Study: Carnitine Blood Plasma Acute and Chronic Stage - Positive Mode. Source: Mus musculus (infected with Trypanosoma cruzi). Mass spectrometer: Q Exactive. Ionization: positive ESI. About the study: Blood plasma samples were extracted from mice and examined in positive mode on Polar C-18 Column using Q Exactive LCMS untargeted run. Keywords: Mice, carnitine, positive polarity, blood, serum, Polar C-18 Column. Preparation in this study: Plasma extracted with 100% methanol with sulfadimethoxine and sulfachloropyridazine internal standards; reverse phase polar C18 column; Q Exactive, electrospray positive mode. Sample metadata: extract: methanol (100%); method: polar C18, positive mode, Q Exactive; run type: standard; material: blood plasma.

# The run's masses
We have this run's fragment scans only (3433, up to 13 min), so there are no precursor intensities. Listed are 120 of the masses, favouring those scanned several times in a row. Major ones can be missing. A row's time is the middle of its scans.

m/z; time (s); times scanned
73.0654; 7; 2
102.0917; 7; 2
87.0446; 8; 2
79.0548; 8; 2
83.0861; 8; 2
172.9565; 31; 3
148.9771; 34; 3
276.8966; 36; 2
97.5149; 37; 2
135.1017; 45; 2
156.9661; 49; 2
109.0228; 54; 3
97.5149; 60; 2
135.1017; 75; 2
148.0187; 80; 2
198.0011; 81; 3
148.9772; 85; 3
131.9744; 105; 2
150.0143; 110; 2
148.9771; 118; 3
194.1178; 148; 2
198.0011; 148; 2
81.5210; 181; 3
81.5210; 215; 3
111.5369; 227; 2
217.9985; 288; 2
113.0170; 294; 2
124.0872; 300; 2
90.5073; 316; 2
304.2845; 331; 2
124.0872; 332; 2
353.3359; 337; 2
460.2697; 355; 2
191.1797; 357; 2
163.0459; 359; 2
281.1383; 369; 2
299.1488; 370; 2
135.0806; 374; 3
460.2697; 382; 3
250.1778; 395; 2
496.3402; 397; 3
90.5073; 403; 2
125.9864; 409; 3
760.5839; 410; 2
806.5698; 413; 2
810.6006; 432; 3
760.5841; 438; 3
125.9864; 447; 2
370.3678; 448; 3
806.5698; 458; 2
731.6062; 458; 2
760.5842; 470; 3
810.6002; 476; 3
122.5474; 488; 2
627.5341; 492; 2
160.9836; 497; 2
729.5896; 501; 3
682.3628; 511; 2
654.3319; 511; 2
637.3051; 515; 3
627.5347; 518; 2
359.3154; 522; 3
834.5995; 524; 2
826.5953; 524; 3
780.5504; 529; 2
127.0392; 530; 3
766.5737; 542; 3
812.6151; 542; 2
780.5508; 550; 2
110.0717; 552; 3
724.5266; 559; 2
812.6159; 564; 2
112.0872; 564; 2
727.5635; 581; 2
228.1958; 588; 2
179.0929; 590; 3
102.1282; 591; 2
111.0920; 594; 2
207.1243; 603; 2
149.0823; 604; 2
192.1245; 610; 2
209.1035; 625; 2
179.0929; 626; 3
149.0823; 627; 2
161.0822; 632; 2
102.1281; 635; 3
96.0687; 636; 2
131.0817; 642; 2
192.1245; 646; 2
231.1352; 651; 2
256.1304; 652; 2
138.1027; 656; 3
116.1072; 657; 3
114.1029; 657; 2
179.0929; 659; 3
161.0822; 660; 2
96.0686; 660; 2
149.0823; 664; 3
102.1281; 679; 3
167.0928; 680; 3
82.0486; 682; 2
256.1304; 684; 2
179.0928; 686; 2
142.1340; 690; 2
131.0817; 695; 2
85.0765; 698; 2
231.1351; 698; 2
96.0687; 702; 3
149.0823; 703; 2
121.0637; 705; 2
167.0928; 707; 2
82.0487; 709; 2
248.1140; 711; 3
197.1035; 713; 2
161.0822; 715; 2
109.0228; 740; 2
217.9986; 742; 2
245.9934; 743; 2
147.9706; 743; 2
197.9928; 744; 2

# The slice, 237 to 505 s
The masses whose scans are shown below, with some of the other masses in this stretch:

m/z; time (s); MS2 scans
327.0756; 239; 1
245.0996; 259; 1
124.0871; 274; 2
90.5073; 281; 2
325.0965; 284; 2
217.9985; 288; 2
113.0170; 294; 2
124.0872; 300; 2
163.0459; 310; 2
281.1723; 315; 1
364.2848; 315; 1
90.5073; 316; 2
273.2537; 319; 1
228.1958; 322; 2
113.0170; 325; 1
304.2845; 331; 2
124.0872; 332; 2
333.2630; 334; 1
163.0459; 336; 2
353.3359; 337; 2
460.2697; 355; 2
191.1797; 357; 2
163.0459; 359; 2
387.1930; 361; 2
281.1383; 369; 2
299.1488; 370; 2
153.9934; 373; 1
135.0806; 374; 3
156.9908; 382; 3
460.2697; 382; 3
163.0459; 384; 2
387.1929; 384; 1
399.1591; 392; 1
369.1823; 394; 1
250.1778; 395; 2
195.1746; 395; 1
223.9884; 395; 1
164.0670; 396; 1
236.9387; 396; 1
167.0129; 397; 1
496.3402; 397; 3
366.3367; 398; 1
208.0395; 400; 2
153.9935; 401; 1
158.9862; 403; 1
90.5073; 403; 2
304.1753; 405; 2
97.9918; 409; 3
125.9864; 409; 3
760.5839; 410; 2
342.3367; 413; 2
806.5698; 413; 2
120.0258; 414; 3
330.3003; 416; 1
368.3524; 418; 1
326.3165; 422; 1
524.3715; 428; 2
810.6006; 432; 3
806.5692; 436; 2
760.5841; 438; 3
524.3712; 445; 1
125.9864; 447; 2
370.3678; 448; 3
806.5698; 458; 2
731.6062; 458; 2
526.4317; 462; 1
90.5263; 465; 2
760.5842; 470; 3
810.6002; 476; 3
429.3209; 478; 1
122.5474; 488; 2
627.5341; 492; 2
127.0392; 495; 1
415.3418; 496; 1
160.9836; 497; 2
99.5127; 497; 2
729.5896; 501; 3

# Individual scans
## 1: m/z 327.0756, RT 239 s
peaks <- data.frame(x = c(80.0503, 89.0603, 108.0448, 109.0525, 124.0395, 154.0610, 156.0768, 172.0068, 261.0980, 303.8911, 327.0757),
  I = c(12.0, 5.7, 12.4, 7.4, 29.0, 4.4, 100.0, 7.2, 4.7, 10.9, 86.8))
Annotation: Likely formula C12H14N4O5S ([M+H]+, ion C12H15N4O5S+). Class: Benzene and substituted derivatives.
Fragment ions:
  327.0757 C12H15N4O5S+ (precursor)
  261.0980 C12H13N4O3+ (loss of H2O2S)
  172.0068 C6H6NO3S+ (loss of C6H9N3O2)
  156.0768 C6H10N3O2+ (loss of C6H5NO3S)
  154.0610 C6H8N3O2+ (loss of C6H7NO3S)
  124.0395 C6H6NO2+
  108.0448 C6H6NO+
  89.0603 C4H9O2+
  80.0503 C5H6N+
Chance of each structure for C12H14N4O5S [M+H]+:
  COc1cc(NS(=O)(=O)c2ccc(N)c(O)c2)nc(OC)n1 (in silico) 0.09
  COc1cc(OC)nc(NS(=O)(=O)c2ccc(N)c(O)c2)n1 (in silico) 0.03
  COc1cc(NS(=O)(=O)c2ccc(N)cc2O)nc(OC)n1 (in silico) 0.03
  something else 0.85

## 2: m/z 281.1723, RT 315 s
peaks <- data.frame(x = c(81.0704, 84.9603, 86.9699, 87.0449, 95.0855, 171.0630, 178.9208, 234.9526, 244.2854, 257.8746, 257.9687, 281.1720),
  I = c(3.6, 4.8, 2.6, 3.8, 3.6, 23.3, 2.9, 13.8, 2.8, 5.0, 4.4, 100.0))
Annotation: Likely formula C14H26O4 ([M+Na]+, ion C14H26NaO4+).
Fragment ions:
  281.1720 C14H26NaO4+ (precursor)
  171.0630 C6H12NaO4+ (loss of C8H14)
  95.0855 C7H11+ (loss of C7H15NaO4)
  87.0449 C4H7O2+ (loss of C10H19NaO2)
  81.0704 C6H9+
Chance of each structure for C14H26O4 [M+Na]+:
  Tetradecanedioic acid, O=C(O)CCCCCCCCCCCCC(=O)O 0.47
  something else 0.53

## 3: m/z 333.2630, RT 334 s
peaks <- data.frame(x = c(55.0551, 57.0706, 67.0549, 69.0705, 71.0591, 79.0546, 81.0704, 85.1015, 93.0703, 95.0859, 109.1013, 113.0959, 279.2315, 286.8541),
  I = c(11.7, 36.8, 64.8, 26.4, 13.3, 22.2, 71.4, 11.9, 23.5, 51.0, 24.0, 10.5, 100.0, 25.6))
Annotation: Best ion formula, uncertain: C18H37O5+.
Fragment ions:
  279.2315 C18H31O2+ (loss of 3 H2O)
  113.0959 C7H13O+
  109.1013 C8H13+
  95.0859 C7H11+
  93.0703 C7H9+
  85.1015 C6H13+
  81.0704 C6H9+
  79.0546 C6H7+
  69.0705 C5H9+
  67.0549 C5H7+
  57.0706 C4H9+
  55.0551 C4H7+

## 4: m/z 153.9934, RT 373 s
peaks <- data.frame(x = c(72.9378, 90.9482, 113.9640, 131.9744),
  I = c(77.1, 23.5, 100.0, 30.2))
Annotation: Likely inorganic or metal-containing ion.

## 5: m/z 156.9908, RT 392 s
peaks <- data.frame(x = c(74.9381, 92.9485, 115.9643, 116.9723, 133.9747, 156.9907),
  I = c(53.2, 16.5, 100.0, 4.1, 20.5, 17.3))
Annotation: Likely inorganic or metal-containing ion.

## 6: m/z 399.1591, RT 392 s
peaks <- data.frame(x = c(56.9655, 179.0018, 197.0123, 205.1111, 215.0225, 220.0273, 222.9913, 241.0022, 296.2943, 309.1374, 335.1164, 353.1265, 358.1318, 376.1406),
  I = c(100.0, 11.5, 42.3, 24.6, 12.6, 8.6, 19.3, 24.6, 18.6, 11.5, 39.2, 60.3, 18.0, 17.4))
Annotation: No formula scored well. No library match.

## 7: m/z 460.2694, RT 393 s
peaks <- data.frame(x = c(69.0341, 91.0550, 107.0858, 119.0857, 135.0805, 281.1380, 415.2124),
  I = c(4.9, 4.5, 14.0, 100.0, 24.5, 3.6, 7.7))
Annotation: Formula candidates: C26H38NO6+ 0.85. Under C26H38NO6+: peaks explained: 415.2124 C24H31O6+, 135.0805 C9H11O+, 119.0857 C9H11+, 107.0858 C8H11+, 91.0550 C7H7+, 69.0341 C4H5O+. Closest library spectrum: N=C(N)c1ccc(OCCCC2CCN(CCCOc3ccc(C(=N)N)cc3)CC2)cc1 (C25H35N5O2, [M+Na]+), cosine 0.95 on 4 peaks; too weak to name it.

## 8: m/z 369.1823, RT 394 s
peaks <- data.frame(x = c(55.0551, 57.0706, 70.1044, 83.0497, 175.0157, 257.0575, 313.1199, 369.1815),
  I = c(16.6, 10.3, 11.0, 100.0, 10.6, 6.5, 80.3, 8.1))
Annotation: Neutral losses: C4H8 to 313.1199. Formula candidates: C19H30O5P+ 0.59; C24H26NaO2+ 0.13. Top candidate: [M+H]+ of C19H29O5P. Under C19H30O5P+: fragment formulas: 313.1199 C15H22O5P+, 257.0575 C11H14O5P+, 175.0157 C6H8O4P+, 83.0497 C5H7O+, 57.0706 C4H9+, 55.0551 C4H7+. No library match.

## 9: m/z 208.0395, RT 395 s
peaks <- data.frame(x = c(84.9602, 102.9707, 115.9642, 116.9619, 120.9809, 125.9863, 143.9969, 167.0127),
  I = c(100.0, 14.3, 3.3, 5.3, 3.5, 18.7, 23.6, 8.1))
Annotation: Probably not a sample metabolite as such: calcium adduct ion, CaC7H10N3O2+.

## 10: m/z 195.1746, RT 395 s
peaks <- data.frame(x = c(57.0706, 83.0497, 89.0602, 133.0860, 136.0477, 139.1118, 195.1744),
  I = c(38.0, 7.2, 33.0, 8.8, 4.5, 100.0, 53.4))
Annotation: Likely formula C13H22O ([M+H]+, ion C13H23O+).
Fragment ions:
  195.1744 C13H23O+ (precursor)
  139.1118 C9H15O+ (loss of C4H8)
  83.0497 C5H7O+ (loss of C8H16)
  57.0706 C4H9+ (loss of C9H14O)

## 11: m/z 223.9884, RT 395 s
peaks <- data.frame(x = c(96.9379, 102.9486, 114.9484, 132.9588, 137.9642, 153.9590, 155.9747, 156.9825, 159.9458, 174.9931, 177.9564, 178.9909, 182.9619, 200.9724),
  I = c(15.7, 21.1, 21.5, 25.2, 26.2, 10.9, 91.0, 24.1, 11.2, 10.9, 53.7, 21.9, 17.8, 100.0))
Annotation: Likely inorganic or metal-containing ion.

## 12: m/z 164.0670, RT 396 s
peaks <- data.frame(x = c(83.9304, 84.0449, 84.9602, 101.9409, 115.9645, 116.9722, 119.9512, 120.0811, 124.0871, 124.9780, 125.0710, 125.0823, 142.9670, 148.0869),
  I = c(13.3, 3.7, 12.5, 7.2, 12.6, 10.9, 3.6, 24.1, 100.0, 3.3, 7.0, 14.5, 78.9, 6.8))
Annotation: Low-mass fragments fit 125.0823 C5H9N4+. No formula scored well. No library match.

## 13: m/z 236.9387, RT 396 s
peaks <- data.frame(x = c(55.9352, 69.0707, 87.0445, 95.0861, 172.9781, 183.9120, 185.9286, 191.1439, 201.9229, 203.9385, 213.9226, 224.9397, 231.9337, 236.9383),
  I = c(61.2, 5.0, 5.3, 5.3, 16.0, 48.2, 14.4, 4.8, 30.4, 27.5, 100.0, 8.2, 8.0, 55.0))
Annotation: Likely inorganic or metal-containing ion.

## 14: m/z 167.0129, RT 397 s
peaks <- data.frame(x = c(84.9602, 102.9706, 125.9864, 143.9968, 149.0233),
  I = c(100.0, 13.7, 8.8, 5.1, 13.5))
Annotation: Likely inorganic or metal-containing ion.

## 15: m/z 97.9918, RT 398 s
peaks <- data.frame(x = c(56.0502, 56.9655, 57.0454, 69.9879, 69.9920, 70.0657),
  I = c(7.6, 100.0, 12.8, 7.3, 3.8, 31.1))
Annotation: Likely inorganic or metal-containing ion. A better scan would help confirm this.

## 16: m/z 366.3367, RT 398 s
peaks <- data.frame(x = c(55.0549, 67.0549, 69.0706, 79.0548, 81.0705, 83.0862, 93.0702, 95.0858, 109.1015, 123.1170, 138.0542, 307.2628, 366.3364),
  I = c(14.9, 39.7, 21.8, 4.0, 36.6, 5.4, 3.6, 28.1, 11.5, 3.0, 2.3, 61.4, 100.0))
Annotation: A weak lead: FA 18:2 ester of choline, C23H44NO2, [M]+.
Fragment ions:
  366.3364 C23H44NO2+ (precursor)
  307.2628 C20H35O2+ (loss of C3H9N)
  123.1170 C9H15+
  109.1015 C8H13+
  95.0858 C7H11+
  93.0702 C7H9+
  83.0862 C6H11+
  81.0705 C6H9+
  79.0548 C6H7+
  69.0706 C5H9+
  67.0549 C5H7+
  55.0549 C4H7+

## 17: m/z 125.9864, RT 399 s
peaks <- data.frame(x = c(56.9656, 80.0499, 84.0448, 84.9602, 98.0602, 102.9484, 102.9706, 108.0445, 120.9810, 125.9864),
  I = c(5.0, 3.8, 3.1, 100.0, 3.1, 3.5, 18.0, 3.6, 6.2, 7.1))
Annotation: Probably not a sample metabolite as such: calcium adduct ion, CaC3H4NO2+.

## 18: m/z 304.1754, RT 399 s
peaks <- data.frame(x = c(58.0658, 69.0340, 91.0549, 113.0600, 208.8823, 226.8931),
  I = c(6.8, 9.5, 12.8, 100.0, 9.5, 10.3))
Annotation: Likely C=C(C)C(=O)OCCOCCOCCOC(=O)C(=C)C (C14H22O6, [M+NH4]+).
Fragment ions:
  113.0600 C6H9O2+ (*CCOC(=O)C(=C)C)
  91.0549 C7H7+
  69.0340 C4H5O+ (*C(=O)C(=C)C)
Chance of each structure for C14H22O6 [M+NH4]+:
  C=C(C)C(=O)OCCOCCOCCOC(=O)C(=C)C 0.73
  something else 0.27

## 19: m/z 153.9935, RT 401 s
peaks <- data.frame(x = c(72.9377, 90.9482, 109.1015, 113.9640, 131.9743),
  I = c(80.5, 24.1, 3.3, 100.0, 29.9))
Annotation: Likely inorganic or metal-containing ion.

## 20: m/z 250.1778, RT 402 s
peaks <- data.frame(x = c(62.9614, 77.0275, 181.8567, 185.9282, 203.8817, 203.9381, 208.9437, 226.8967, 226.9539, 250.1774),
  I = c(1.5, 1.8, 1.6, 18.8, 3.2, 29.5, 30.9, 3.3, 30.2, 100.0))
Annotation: Likely inorganic or metal-containing ion.

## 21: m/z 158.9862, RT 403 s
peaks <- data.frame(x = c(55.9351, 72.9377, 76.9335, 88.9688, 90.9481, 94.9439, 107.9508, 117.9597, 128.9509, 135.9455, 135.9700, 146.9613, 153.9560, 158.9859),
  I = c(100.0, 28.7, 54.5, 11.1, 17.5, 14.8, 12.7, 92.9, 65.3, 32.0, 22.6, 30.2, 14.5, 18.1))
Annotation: Likely inorganic or metal-containing ion.

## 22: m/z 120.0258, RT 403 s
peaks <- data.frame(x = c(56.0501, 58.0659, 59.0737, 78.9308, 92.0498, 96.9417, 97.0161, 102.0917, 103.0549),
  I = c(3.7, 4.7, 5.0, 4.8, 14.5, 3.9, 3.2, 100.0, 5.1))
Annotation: No formula scored well. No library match.

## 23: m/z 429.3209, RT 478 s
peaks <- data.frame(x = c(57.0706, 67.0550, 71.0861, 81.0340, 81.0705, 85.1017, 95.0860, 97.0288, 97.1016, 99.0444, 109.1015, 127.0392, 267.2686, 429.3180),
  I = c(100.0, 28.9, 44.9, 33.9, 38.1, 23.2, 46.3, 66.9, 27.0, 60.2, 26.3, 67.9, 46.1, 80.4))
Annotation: Neutral losses: C6H10O5 to 267.2686. Low-mass fragments fit 109.1015 C8H13+, 99.0444 C5H7O2+, 97.1016 C7H13+, 97.0288 C5H5O2+, 95.0860 C7H11+, 85.1017 C6H13+, 81.0705 C6H9+, 81.0340 C5H5O+, 71.0861 C5H11+, 67.0550 C5H7+, 57.0706 C4H9+. No formula scored well. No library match.

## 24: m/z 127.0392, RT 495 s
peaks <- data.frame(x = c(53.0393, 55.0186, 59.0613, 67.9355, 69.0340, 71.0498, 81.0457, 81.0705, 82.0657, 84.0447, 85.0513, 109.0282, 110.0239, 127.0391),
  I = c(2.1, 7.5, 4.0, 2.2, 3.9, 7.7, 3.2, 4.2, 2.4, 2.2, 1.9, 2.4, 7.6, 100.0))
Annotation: Composition C6H7O3+; not identified further.

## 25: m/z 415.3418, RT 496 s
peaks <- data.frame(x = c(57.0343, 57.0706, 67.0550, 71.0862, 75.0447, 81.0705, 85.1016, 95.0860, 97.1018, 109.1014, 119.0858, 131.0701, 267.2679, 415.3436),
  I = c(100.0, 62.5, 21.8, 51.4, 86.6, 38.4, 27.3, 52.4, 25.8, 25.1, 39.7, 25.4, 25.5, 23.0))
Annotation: Likely formula C24H46O5 ([M+H]+, ion C24H47O5+). Class: Glycerolipids.
Fragment ions:
  415.3436 C24H47O5+ (precursor)
  267.2679 C18H35O+ (loss of C6H12O4)
  131.0701 C6H11O3+
  119.0858 C9H11+
  109.1014 C8H13+
  97.1018 C7H13+
  95.0860 C7H11+
  85.1016 C6H13+
  81.0705 C6H9+
  75.0447 C3H7O2+
  71.0862 C5H11+
  67.0550 C5H7+
  57.0706 C4H9+
  57.0343 C3H5O+
Chance of each structure for C24H48O6 [M+H-H2O]+:
  3-(2,3-Dihydroxypropoxy)-2-hydroxypropyl stearate, CCCCCCCCCCCCCCCCCC(=O)OCC(O)COCC(O)CO 0.11
  [2-(2,3-dihydroxypropoxy)-3-hydroxypropyl] octadecanoate, CCCCCCCCCCCCCCCCCC(=O)OCC(CO)OCC(O)CO 0.03
  something else 0.86

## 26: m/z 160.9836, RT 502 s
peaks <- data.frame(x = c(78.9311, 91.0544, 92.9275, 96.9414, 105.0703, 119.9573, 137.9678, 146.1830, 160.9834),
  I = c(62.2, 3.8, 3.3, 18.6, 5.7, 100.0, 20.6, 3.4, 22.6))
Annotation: Likely inorganic or metal-containing ion.

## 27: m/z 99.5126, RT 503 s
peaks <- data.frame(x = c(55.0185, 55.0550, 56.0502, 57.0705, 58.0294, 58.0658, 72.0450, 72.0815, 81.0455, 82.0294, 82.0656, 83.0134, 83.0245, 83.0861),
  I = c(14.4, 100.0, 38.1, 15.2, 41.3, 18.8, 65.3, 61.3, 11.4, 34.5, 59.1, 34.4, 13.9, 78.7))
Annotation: No formula scored well. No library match.

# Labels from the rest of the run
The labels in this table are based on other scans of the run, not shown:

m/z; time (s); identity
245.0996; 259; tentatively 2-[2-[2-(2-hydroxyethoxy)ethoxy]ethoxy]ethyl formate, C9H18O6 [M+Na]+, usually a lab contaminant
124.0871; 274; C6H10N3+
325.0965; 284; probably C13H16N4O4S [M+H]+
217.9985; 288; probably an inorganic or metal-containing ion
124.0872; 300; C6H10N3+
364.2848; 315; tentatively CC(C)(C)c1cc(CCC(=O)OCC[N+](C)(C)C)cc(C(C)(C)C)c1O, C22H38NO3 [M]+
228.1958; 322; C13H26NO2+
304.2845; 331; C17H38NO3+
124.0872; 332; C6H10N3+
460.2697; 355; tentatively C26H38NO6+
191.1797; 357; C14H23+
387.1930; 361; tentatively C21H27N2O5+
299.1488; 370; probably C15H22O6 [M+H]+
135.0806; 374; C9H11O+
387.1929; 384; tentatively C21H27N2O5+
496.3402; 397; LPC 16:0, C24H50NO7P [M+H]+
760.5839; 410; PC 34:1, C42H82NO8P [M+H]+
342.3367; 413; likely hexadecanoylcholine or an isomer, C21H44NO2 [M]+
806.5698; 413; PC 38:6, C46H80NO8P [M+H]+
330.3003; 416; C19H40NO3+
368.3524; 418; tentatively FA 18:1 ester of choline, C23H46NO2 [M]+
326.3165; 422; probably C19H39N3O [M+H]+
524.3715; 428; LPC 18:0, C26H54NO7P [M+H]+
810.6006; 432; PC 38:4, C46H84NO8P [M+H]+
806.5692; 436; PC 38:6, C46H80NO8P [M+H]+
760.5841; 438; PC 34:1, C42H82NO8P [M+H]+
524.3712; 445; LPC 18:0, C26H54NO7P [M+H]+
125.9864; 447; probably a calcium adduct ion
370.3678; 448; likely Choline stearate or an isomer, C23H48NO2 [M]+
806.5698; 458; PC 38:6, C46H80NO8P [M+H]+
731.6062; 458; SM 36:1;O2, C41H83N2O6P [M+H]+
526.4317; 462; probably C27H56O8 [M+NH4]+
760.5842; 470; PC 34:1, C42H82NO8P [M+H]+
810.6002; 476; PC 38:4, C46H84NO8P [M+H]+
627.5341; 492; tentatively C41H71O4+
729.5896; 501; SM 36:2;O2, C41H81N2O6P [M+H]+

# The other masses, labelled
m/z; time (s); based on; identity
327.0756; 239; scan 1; probably C12H14N4O5S [M+H]+
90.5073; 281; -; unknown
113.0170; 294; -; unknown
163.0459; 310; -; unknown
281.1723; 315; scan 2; probably C14H26O4 [M+Na]+
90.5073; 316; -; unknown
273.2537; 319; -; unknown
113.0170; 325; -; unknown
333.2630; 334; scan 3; tentatively C18H37O5+
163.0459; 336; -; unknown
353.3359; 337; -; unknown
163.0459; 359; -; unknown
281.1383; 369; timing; probably [M+H-H2O]+ of the molecule that gives 299.1488 (C15H22O6)
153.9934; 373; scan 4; probably an inorganic or metal-containing ion
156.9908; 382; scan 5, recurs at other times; probably an inorganic or metal-containing ion (perhaps background, or a peak's tail)
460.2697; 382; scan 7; unknown
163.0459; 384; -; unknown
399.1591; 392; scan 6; unknown
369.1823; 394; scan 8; unknown
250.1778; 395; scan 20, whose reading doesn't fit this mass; unknown
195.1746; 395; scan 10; probably C13H22O [M+H]+
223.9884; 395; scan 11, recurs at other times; probably an inorganic or metal-containing ion (perhaps background, or a peak's tail)
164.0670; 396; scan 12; unknown
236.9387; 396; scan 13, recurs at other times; probably an inorganic or metal-containing ion (perhaps background, or a peak's tail)
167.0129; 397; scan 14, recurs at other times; probably an inorganic or metal-containing ion (perhaps background, or a peak's tail)
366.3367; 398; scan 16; tentatively FA 18:2 ester of choline, C23H44NO2 [M]+
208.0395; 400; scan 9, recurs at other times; probably a calcium adduct ion (perhaps background, or a peak's tail)
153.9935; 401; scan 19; probably an inorganic or metal-containing ion
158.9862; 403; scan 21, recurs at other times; probably an inorganic or metal-containing ion (perhaps background, or a peak's tail)
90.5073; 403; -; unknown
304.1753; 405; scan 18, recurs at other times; likely C=C(C)C(=O)OCCOCCOCCOC(=O)C(=C)C, C14H22O6 [M+NH4]+, usually a lab contaminant (perhaps background, or a peak's tail)
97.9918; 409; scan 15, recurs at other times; probably an inorganic or metal-containing ion (perhaps background, or a peak's tail)
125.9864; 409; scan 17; probably a calcium adduct ion
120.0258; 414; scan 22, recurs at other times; unknown (perhaps background, or a peak's tail)
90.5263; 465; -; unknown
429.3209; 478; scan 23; unknown
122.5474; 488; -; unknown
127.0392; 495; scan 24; probably C6H7O3+
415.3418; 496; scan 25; probably C24H46O5 [M+H]+
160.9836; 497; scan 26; probably an inorganic or metal-containing ion
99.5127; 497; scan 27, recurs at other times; unknown (perhaps background, or a peak's tail)

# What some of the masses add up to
- At 370 s, 2 masses probably come from one molecule, C15H22O6: 299.1488 [M+H]+ and 281.1383 [M+H-H2O]+.